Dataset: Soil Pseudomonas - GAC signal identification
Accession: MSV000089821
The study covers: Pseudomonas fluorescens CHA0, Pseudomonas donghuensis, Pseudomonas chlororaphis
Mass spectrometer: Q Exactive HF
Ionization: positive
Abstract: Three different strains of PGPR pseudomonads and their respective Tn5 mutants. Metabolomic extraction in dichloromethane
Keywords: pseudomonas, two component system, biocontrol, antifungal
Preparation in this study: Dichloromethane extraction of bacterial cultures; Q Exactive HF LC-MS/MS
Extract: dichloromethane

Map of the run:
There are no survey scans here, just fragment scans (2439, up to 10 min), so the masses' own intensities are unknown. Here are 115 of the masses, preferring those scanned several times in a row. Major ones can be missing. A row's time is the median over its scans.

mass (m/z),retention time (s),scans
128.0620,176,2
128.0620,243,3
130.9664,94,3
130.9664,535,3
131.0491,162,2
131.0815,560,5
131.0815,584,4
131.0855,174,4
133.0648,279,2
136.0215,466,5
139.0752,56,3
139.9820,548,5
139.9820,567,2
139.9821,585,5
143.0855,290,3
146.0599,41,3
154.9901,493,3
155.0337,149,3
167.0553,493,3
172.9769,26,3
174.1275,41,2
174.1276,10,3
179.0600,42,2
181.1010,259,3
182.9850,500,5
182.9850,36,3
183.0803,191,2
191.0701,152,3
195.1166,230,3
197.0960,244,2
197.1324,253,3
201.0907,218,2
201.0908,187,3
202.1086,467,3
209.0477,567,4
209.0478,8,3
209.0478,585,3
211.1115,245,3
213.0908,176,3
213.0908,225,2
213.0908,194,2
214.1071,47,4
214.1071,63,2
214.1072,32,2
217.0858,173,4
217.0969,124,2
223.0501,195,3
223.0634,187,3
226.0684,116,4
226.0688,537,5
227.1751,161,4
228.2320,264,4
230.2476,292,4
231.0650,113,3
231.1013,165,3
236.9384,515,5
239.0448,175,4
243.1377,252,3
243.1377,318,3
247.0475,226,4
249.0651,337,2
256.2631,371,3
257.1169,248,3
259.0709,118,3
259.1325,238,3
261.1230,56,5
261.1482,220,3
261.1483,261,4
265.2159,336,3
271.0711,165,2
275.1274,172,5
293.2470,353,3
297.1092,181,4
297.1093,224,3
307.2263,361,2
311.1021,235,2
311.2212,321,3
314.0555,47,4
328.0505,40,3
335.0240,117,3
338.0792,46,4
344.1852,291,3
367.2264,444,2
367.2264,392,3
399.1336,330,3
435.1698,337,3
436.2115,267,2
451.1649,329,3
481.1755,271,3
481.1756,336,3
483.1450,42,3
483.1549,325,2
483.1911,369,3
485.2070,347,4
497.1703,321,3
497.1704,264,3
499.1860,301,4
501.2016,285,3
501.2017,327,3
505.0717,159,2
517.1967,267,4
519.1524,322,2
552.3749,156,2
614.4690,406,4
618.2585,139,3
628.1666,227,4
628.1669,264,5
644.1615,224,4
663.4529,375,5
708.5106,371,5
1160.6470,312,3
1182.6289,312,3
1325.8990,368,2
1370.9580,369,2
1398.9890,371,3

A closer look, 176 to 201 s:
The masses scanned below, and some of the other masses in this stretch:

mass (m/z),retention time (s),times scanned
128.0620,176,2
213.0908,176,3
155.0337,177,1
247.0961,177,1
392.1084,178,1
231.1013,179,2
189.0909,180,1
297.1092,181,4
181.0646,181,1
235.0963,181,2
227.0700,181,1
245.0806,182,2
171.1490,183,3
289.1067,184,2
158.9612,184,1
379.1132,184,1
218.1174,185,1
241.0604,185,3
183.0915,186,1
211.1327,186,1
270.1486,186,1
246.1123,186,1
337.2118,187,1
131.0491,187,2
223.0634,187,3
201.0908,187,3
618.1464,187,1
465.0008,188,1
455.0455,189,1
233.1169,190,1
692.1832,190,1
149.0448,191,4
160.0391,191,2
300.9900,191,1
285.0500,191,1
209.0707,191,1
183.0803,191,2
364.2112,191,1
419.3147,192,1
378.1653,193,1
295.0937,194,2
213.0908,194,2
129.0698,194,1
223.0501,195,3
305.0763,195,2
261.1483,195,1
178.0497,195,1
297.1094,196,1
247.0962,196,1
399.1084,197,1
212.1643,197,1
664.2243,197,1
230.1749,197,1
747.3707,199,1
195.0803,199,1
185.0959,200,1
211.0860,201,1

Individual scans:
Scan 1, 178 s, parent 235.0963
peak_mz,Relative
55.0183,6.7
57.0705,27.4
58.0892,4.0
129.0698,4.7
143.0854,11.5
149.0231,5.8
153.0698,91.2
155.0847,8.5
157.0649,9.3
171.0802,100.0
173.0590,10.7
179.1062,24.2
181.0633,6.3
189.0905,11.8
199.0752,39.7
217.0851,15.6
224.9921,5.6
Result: C13H15O4+; most likely C13H14O4 as [M+H]+. No structure assigned. Estimated probability 0.97.
Fragment ions: 199.0752 C13H11O2+ (2 H2O lost); 189.0905 C12H13O2+ (CH2O2 lost); 179.1062 C11H15O2+ (C2O2 lost); 173.0590 C11H9O2+ (C2H6O2 lost); 171.0802 C12H11O+ (CH2O2 + H2O lost); 157.0649 C11H9O+ (C2H6O3 lost); 153.0698 C12H9+; 149.0231 C8H5O3+ (C5H10O lost); 143.0854 C11H11+ (C2H4O4 lost); 129.0698 C10H9+; 57.0705 C4H9+; 55.0183 C3H3O+

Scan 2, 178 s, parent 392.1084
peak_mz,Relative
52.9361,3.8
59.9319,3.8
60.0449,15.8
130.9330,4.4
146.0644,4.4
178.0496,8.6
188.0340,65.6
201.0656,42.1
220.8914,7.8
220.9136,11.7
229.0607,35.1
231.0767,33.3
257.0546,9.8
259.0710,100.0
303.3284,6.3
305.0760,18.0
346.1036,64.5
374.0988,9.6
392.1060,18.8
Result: C17H18N3O8+; most likely C17H17N3O8 as [M+H]+. No structure assigned. Estimated probability 0.72. Class: Carboxylic acids and derivatives.
Fragment ions: 392.1060 C17H18N3O8+ precursor; 374.0988 C17H16N3O7+ (H2O lost); 346.1036 C16H16N3O6+ (CH2O2 lost); 259.0710 C13H11N2O4+; 231.0767 C12H11N2O3+; 229.0607 C12H9N2O3+; 201.0656 C11H9N2O2+; 188.0340 C10H6NO3+; 178.0496 C9H8NO3+; 60.0449 C2H6NO+

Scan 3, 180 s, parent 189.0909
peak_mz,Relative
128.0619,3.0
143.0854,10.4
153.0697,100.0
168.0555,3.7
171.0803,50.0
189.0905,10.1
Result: Ion formula C12H13O2+; adduct and structure open. Estimated probability 0.98.
Fragment ions: 189.0905 C12H13O2+ precursor; 171.0803 C12H11O+ (H2O lost); 153.0697 C12H9+ (2 H2O lost); 143.0854 C11H11+ (CH2O2 lost)
Structure candidates for C12H12O2 [M+H]+, most likely first: Butylidenephthalide, CCCC=C1OC(=O)c2ccccc21: 0.17; spiro[2-benzofuran-3,1'-cyclopentane]-1-one, O=C1OC2(CCCC2)c2ccccc21: 0.06; 3-(2-Methylpropylidene)-1(3H)-isobenzofuranone, CC(C)C=C1OC(=O)c2ccccc21: 0.05; none of these: 0.72

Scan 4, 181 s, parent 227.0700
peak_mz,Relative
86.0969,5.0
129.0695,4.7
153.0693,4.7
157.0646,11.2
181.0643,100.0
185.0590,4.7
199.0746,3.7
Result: C14H11O3+; most likely C14H10O3 as [M+H]+. No structure assigned. Estimated probability 0.82.
Fragment ions: 185.0590 C12H9O2+ (C2H2O lost); 181.0643 C13H9O+ (CH2O2 lost); 157.0646 C11H9O+ (C3H2O2 lost); 153.0693 C12H9+ (C2H2O3 lost); 129.0695 C10H9+ (C4H2O3 lost)
Structure candidates for C14H10O3 [M+H]+, most likely first: Dithranol, O=C1c2c(O)cccc2Cc2cccc(O)c21: 0.22; 2,4,5-phenanthrenetriol, Oc1cc(O)c2c(ccc3cccc(O)c32)c1: 0.14; none of these: 0.64

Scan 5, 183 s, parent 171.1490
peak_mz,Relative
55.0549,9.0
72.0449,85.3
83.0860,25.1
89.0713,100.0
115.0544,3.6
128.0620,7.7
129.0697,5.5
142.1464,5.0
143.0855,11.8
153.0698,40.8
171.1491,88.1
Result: Likely 3-Cyclohexyl-1,1-dimethylurea, CN(C)C(=O)NC1CCCCC1 (C9H18N2O, [M+H]+). Estimated probability 0.70.
Fragment ions: 171.1491 C9H19N2O+ precursor; 89.0713 C3H9N2O+ (C6H10 lost); 83.0860 C6H11+ (*C1CCCCC1); 72.0449 C3H6NO+ (C6H13N lost); 55.0549 C4H7+
Structure candidates for C9H18N2O [M+H]+, most likely first: 3-Cyclohexyl-1,1-dimethylurea, CN(C)C(=O)NC1CCCCC1: 0.70; none of these: 0.30

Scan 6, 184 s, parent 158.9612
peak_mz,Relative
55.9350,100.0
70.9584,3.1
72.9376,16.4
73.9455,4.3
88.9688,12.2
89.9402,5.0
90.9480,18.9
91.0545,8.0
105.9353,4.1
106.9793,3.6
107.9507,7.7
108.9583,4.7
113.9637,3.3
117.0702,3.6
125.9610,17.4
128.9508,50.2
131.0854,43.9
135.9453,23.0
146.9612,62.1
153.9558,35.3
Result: Likely inorganic or metal-containing ion. Estimated probability 0.80.

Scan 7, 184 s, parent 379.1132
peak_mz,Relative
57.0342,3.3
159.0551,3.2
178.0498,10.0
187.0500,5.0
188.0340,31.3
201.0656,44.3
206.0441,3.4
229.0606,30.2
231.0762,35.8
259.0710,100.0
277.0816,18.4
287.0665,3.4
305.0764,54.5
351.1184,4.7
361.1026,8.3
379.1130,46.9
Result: C17H19N2O8+; most likely C17H18N2O8 as [M+H]+. No structure assigned. Estimated probability 0.89.
Fragment ions: 379.1130 C17H19N2O8+ precursor; 361.1026 C17H17N2O7+ (H2O lost); 351.1184 C16H19N2O7+ (CO lost); 305.0764 C14H13N2O6+ (C3H6O2 lost); 277.0816 C13H13N2O5+; 259.0710 C13H11N2O4+; 231.0762 C12H11N2O3+; 229.0606 C12H9N2O3+; 201.0656 C11H9N2O2+; 188.0340 C10H6NO3+; 187.0500 C10H7N2O2+; 178.0498 C9H8NO3+

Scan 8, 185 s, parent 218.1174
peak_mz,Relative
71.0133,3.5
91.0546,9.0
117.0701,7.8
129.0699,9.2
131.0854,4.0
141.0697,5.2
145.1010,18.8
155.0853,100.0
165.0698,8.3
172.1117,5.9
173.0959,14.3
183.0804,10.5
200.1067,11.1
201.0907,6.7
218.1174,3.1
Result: C13H16NO2+; most likely C13H15NO2 as [M+H]+. No structure assigned. Estimated probability 0.85.
Fragment ions: 218.1174 C13H16NO2+ precursor; 201.0907 C13H13O2+ (NH3 lost); 200.1067 C13H14NO+ (H2O lost); 183.0804 C13H11O+ (H2O + NH3 lost); 173.0959 C12H13O+ (CH3NO lost); 172.1117 C12H14N+ (CH2O2 lost); 165.0698 C13H9+ (2 H2O + NH3 lost); 155.0853 C12H11+ (CH5NO2 lost); 145.1010 C11H13+ (C2H3NO2 lost); 141.0697 C11H9+ (C2H7NO2 lost); 129.0699 C10H9+ (C3H7NO2 lost); 117.0701 C9H9+; 91.0546 C7H7+

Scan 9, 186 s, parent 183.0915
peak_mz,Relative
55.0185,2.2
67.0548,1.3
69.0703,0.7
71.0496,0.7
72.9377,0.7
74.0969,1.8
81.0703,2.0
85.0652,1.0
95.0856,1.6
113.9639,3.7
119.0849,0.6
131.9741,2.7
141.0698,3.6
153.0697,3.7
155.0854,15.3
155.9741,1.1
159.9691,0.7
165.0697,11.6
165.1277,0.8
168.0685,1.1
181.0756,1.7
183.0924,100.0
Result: C12H11N2+; most likely C12H10N2 as [M+H]+. No structure assigned.

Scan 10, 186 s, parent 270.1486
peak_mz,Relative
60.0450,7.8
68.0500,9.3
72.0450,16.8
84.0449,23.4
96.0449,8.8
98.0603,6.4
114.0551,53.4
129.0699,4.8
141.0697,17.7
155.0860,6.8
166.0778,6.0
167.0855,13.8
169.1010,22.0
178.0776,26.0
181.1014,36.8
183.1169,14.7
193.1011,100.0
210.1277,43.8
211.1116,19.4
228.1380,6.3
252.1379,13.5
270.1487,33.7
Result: Ion formula C17H20NO2+; adduct and structure open. Estimated probability 0.99.
Fragment ions: 270.1487 C17H20NO2+ precursor; 252.1379 C17H18NO+ (H2O lost); 228.1380 C15H18NO+ (C2H2O lost); 211.1116 C15H15O+ (C2H5NO lost); 210.1277 C15H16N+ (C2H4O2 lost); 193.1011 C15H13+ (C2H7NO2 lost); 183.1169 C14H15+ (C3H5NO2 lost); 181.1014 C14H13+ (C3H7NO2 lost); 178.0776 C14H10+•; 169.1010 C13H13+; 167.0855 C13H11+; 155.0860 C12H11+; 141.0697 C11H9+; 129.0699 C10H9+; 114.0551 C5H8NO2+; 98.0603 C5H8NO+; 96.0449 C5H6NO+; 84.0449 C4H6NO+; 72.0450 C3H6NO+; 68.0500 C4H6N+; 60.0450 C2H6NO+

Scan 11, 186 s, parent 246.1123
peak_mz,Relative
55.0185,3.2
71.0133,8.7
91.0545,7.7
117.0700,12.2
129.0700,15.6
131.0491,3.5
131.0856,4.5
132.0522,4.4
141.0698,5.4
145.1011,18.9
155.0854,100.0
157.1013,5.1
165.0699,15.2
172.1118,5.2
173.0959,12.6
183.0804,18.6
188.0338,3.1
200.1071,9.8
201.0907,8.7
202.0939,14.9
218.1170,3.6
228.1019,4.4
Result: Ion formula C14H16NO3+; adduct and structure open. Estimated probability 1.00.
Fragment ions: 228.1019 C14H14NO2+ (H2O lost); 201.0907 C13H13O2+ (CH3NO lost); 200.1071 C13H14NO+ (CH2O2 lost); 183.0804 C13H11O+ (CH5NO2 lost); 173.0959 C12H13O+ (C2H3NO2 lost); 172.1118 C12H14N+ (C2H2O3 lost); 165.0699 C13H9+; 157.1013 C12H13+ (C2H3NO3 lost); 155.0854 C12H11+ (C2H5NO3 lost); 145.1011 C11H13+; 141.0698 C11H9+; 131.0856 C10H11+; 129.0700 C10H9+; 117.0700 C9H9+; 91.0545 C7H7+; 71.0133 C3H3O2+

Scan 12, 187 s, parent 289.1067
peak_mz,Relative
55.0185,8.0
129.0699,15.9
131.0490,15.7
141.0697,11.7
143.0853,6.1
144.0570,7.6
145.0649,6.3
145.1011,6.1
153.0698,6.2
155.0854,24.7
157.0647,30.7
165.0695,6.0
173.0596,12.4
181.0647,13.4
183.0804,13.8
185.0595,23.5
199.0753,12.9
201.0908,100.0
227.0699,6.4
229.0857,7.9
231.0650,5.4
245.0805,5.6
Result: Ion formula C16H17O5+; adduct and structure open. Estimated probability 0.99.
Fragment ions: 245.0805 C14H13O4+ (C2H4O lost); 231.0650 C13H11O4+ (C3H6O lost); 229.0857 C14H13O3+ (C2H4O2 lost); 227.0699 C14H11O3+ (C2H6O2 lost); 201.0908 C13H13O2+ (C3H4O3 lost); 199.0753 C13H11O2+ (C3H6O3 lost); 185.0595 C12H9O2+; 183.0804 C13H11O+; 181.0647 C13H9O+; 173.0596 C11H9O2+; 165.0695 C13H9+; 157.0647 C11H9O+; 155.0854 C12H11+; 153.0698 C12H9+; 145.1011 C11H13+; 145.0649 C10H9O+; 143.0853 C11H11+; 141.0697 C11H9+; 131.0490 C9H7O+; 129.0699 C10H9+; 55.0185 C3H3O+

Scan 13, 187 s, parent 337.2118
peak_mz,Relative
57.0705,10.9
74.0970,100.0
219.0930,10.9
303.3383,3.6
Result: C18H29N2O4+; most likely C18H28N2O4 as [M+H]+. No structure assigned. Estimated probability 0.90.
Fragment ions: 74.0970 C4H12N+; 57.0705 C4H9+

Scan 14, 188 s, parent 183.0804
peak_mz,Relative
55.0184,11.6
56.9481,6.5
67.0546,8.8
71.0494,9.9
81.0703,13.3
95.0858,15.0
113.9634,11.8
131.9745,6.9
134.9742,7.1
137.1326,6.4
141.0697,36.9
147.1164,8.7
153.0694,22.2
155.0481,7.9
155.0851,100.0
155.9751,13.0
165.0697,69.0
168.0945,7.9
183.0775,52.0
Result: C13H11O+; most likely C13H10O as [M+H]+. No structure assigned. Estimated probability 0.72.
Fragment ions: 165.0697 C13H9+ (H2O lost); 155.0851 C12H11+ (CO lost); 153.0694 C12H9+ (CH2O lost); 141.0697 C11H9+ (C2H2O lost); 67.0546 C5H7+; 55.0184 C3H3O+
Structure candidates for C13H10O [M+H]+, most likely first: 2-naphthalen-1-ylprop-2-enal, C=C(C=O)c1cccc2ccccc12: 0.08; Fluorenol, OC1c2ccccc2-c2ccccc21: 0.03; none of these: 0.89

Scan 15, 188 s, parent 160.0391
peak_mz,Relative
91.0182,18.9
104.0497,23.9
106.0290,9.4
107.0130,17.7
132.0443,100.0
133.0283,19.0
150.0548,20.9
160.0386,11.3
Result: Ion formula C9H6NO2+; adduct and structure open. Estimated probability 0.99.
Fragment ions: 160.0386 C9H6NO2+ precursor; 133.0283 C8H5O2+ (HCN lost); 132.0443 C8H6NO+ (CO lost); 106.0290 C6H4NO+ (C3H2O lost); 104.0497 C7H6N+ (C2O2 lost)

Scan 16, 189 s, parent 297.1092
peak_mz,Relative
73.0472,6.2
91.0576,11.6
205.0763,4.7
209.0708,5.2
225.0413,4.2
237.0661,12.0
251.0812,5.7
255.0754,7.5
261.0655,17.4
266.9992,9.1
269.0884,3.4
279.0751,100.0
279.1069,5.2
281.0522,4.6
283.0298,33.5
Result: Ion formula C16H18NaO4+; adduct and structure open. This ion alone may not settle the call. Much of the strong signal is not assigned to this ion.

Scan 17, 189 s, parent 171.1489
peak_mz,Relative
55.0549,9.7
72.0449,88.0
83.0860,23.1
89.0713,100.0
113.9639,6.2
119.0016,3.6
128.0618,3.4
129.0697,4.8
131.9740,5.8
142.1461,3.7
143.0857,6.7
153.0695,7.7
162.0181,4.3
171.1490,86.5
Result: C9H19N2O+; most likely C9H18N2O as [M+H]+. No structure assigned. Estimated probability 0.88.
Fragment ions: 171.1490 C9H19N2O+ precursor; 89.0713 C3H9N2O+ (C6H10 lost); 83.0860 C6H11+ (C3H8N2O lost); 72.0449 C3H6NO+ (C6H13N lost); 55.0549 C4H7+
Structure candidates for C9H18N2O [M+H]+, most likely first: 3-Cyclohexyl-1,1-dimethylurea, CN(C)C(=O)NC1CCCCC1: 0.27; none of these: 0.73

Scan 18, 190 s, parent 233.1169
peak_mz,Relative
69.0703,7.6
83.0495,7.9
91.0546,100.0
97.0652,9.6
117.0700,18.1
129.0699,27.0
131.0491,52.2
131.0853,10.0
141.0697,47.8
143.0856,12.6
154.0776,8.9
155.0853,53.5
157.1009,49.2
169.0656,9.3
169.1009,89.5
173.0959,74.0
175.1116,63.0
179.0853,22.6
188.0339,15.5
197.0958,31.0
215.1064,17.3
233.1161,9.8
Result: Ion formula C14H17O3+; adduct and structure open. Estimated probability 1.00.
Fragment ions: 233.1161 C14H17O3+ precursor; 215.1064 C14H15O2+ (H2O lost); 197.0958 C14H13O+ (2 H2O lost); 179.0853 C14H11+ (3 H2O lost); 175.1116 C12H15O+ (C2H2O2 lost); 173.0959 C12H13O+ (C2H4O2 lost); 169.1009 C13H13+ (CH2O2 + H2O lost); 169.0656 C12H9O+; 157.1009 C12H13+ (C2H4O3 lost); 155.0853 C12H11+ (C2H6O3 lost); 143.0856 C11H11+ (C3H6O3 lost); 141.0697 C11H9+ (C3H8O3 lost); 131.0853 C10H11+; 131.0491 C9H7O+; 129.0699 C10H9+; 117.0700 C9H9+; 97.0652 C6H9O+; 91.0546 C7H7+; 83.0495 C5H7O+; 69.0703 C5H9+

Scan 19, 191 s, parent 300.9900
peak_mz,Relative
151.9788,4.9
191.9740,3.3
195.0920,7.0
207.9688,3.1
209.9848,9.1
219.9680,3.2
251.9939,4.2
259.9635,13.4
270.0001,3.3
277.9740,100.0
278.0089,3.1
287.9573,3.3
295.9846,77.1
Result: Likely inorganic or metal-containing ion. Estimated probability 0.65.

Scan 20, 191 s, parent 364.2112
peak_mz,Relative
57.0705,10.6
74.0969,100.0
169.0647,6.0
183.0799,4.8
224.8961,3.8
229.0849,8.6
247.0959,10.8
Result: Ion formula probably C20H30NO5+. Estimated probability 0.52.
Fragment ions: 247.0959 C14H15O4+; 183.0799 C13H11O+; 169.0647 C12H9O+; 74.0969 C4H12N+; 57.0705 C4H9+

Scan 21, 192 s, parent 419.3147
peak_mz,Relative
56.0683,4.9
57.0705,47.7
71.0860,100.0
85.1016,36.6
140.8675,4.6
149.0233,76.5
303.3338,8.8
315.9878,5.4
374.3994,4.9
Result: C26H43O4+; most likely C26H42O4 as [M+H]+. No structure assigned. Estimated probability 0.97.
Fragment ions: 149.0233 C8H5O3+; 85.1016 C6H13+; 71.0860 C5H11+; 57.0705 C4H9+

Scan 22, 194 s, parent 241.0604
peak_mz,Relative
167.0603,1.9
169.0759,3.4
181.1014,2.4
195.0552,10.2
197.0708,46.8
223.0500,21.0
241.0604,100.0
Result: C13H9N2O3+; most likely C13H8N2O3 as [M+H]+. No structure assigned. Estimated probability 0.95.
Fragment ions: 241.0604 C13H9N2O3+ precursor; 223.0500 C13H7N2O2+ (H2O lost); 197.0708 C12H9N2O+ (CO2 lost); 195.0552 C12H7N2O+ (CH2O2 lost); 169.0759 C11H9N2+ (C2O3 lost); 167.0603 C11H7N2+ (C2H2O3 lost)
Structure candidates for C13H8N2O3 [M+H]+, most likely first: 2-oxo-1H-phenazine-1-carboxylic acid, O=C(O)C1C(=O)C=Cc2nc3ccccc3nc21: 0.19; 6-Hydroxy-1-phenazinecarboxylic acid, O=C(O)c1cccc2nc3c(=O)cccc-3[nH]c12: 0.06; none of these: 0.75

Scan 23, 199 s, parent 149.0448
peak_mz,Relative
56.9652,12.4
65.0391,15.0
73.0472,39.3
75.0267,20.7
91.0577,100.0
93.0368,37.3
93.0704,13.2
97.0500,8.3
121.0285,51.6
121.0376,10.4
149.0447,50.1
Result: No annotation.

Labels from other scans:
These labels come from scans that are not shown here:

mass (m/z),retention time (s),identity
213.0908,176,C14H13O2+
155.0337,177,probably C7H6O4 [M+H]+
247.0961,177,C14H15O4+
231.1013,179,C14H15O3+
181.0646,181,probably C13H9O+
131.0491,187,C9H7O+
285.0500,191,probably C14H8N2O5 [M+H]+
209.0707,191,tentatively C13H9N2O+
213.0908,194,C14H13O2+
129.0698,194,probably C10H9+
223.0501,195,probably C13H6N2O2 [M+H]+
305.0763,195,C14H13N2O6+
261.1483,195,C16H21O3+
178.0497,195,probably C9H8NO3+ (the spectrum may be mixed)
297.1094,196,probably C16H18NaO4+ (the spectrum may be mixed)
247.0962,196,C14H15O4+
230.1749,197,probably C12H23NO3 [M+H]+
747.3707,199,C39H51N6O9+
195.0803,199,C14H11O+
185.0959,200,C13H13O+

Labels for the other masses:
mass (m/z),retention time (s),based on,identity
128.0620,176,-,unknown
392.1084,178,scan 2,probably C17H17N3O8 [M+H]+
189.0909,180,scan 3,C12H13O2+
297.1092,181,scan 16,probably C16H18NaO4+ (the spectrum may be mixed)
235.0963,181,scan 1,probably C13H14O4 [M+H]+
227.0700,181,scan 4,probably C14H10O3 [M+H]+
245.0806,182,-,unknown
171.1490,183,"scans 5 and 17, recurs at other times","likely 3-Cyclohexyl-1,1-dimethylurea, C9H18N2O [M+H]+ (perhaps background, or a peak's tail)"
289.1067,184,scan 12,C16H17O5+
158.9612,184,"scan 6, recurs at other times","probably an inorganic or metal-containing ion (perhaps background, or a peak's tail)"
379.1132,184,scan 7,probably C17H18N2O8 [M+H]+
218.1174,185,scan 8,probably C13H15NO2 [M+H]+
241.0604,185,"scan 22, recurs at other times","probably C13H8N2O3 [M+H]+ (perhaps background, or a peak's tail)"
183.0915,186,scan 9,probably C12H10N2 [M+H]+
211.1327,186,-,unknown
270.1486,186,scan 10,C17H20NO2+
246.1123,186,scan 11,C14H16NO3+
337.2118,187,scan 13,probably C18H28N2O4 [M+H]+
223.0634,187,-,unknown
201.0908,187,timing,probably [M+H-NH3]+ of the molecule that gives 218.1174 (C13H15NO2)
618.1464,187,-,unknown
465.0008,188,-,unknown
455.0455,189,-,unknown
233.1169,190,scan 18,C14H17O3+
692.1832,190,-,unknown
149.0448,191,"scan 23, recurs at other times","unknown (perhaps background, or a peak's tail)"
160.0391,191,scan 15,C9H6NO2+
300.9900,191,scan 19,probably an inorganic or metal-containing ion
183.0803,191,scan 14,probably C13H10O [M+H]+
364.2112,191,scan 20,tentatively C20H30NO5+
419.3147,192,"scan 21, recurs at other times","probably C26H42O4 [M+H]+ (perhaps background, or a peak's tail)"
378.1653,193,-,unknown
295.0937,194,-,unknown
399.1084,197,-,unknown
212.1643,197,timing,probably [M+H-H2O]+ of the molecule that gives 230.1749 (C12H23NO3)
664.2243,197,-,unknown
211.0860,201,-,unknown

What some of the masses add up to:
- At 185 s, 2 masses probably come from one molecule, C13H15NO2: 218.1174 [M+H]+ and 201.0908 [M+H-NH3]+.
- At 197 s, 2 masses probably come from one molecule, C12H23NO3: 230.1749 [M+H]+ and 212.1643 [M+H-H2O]+.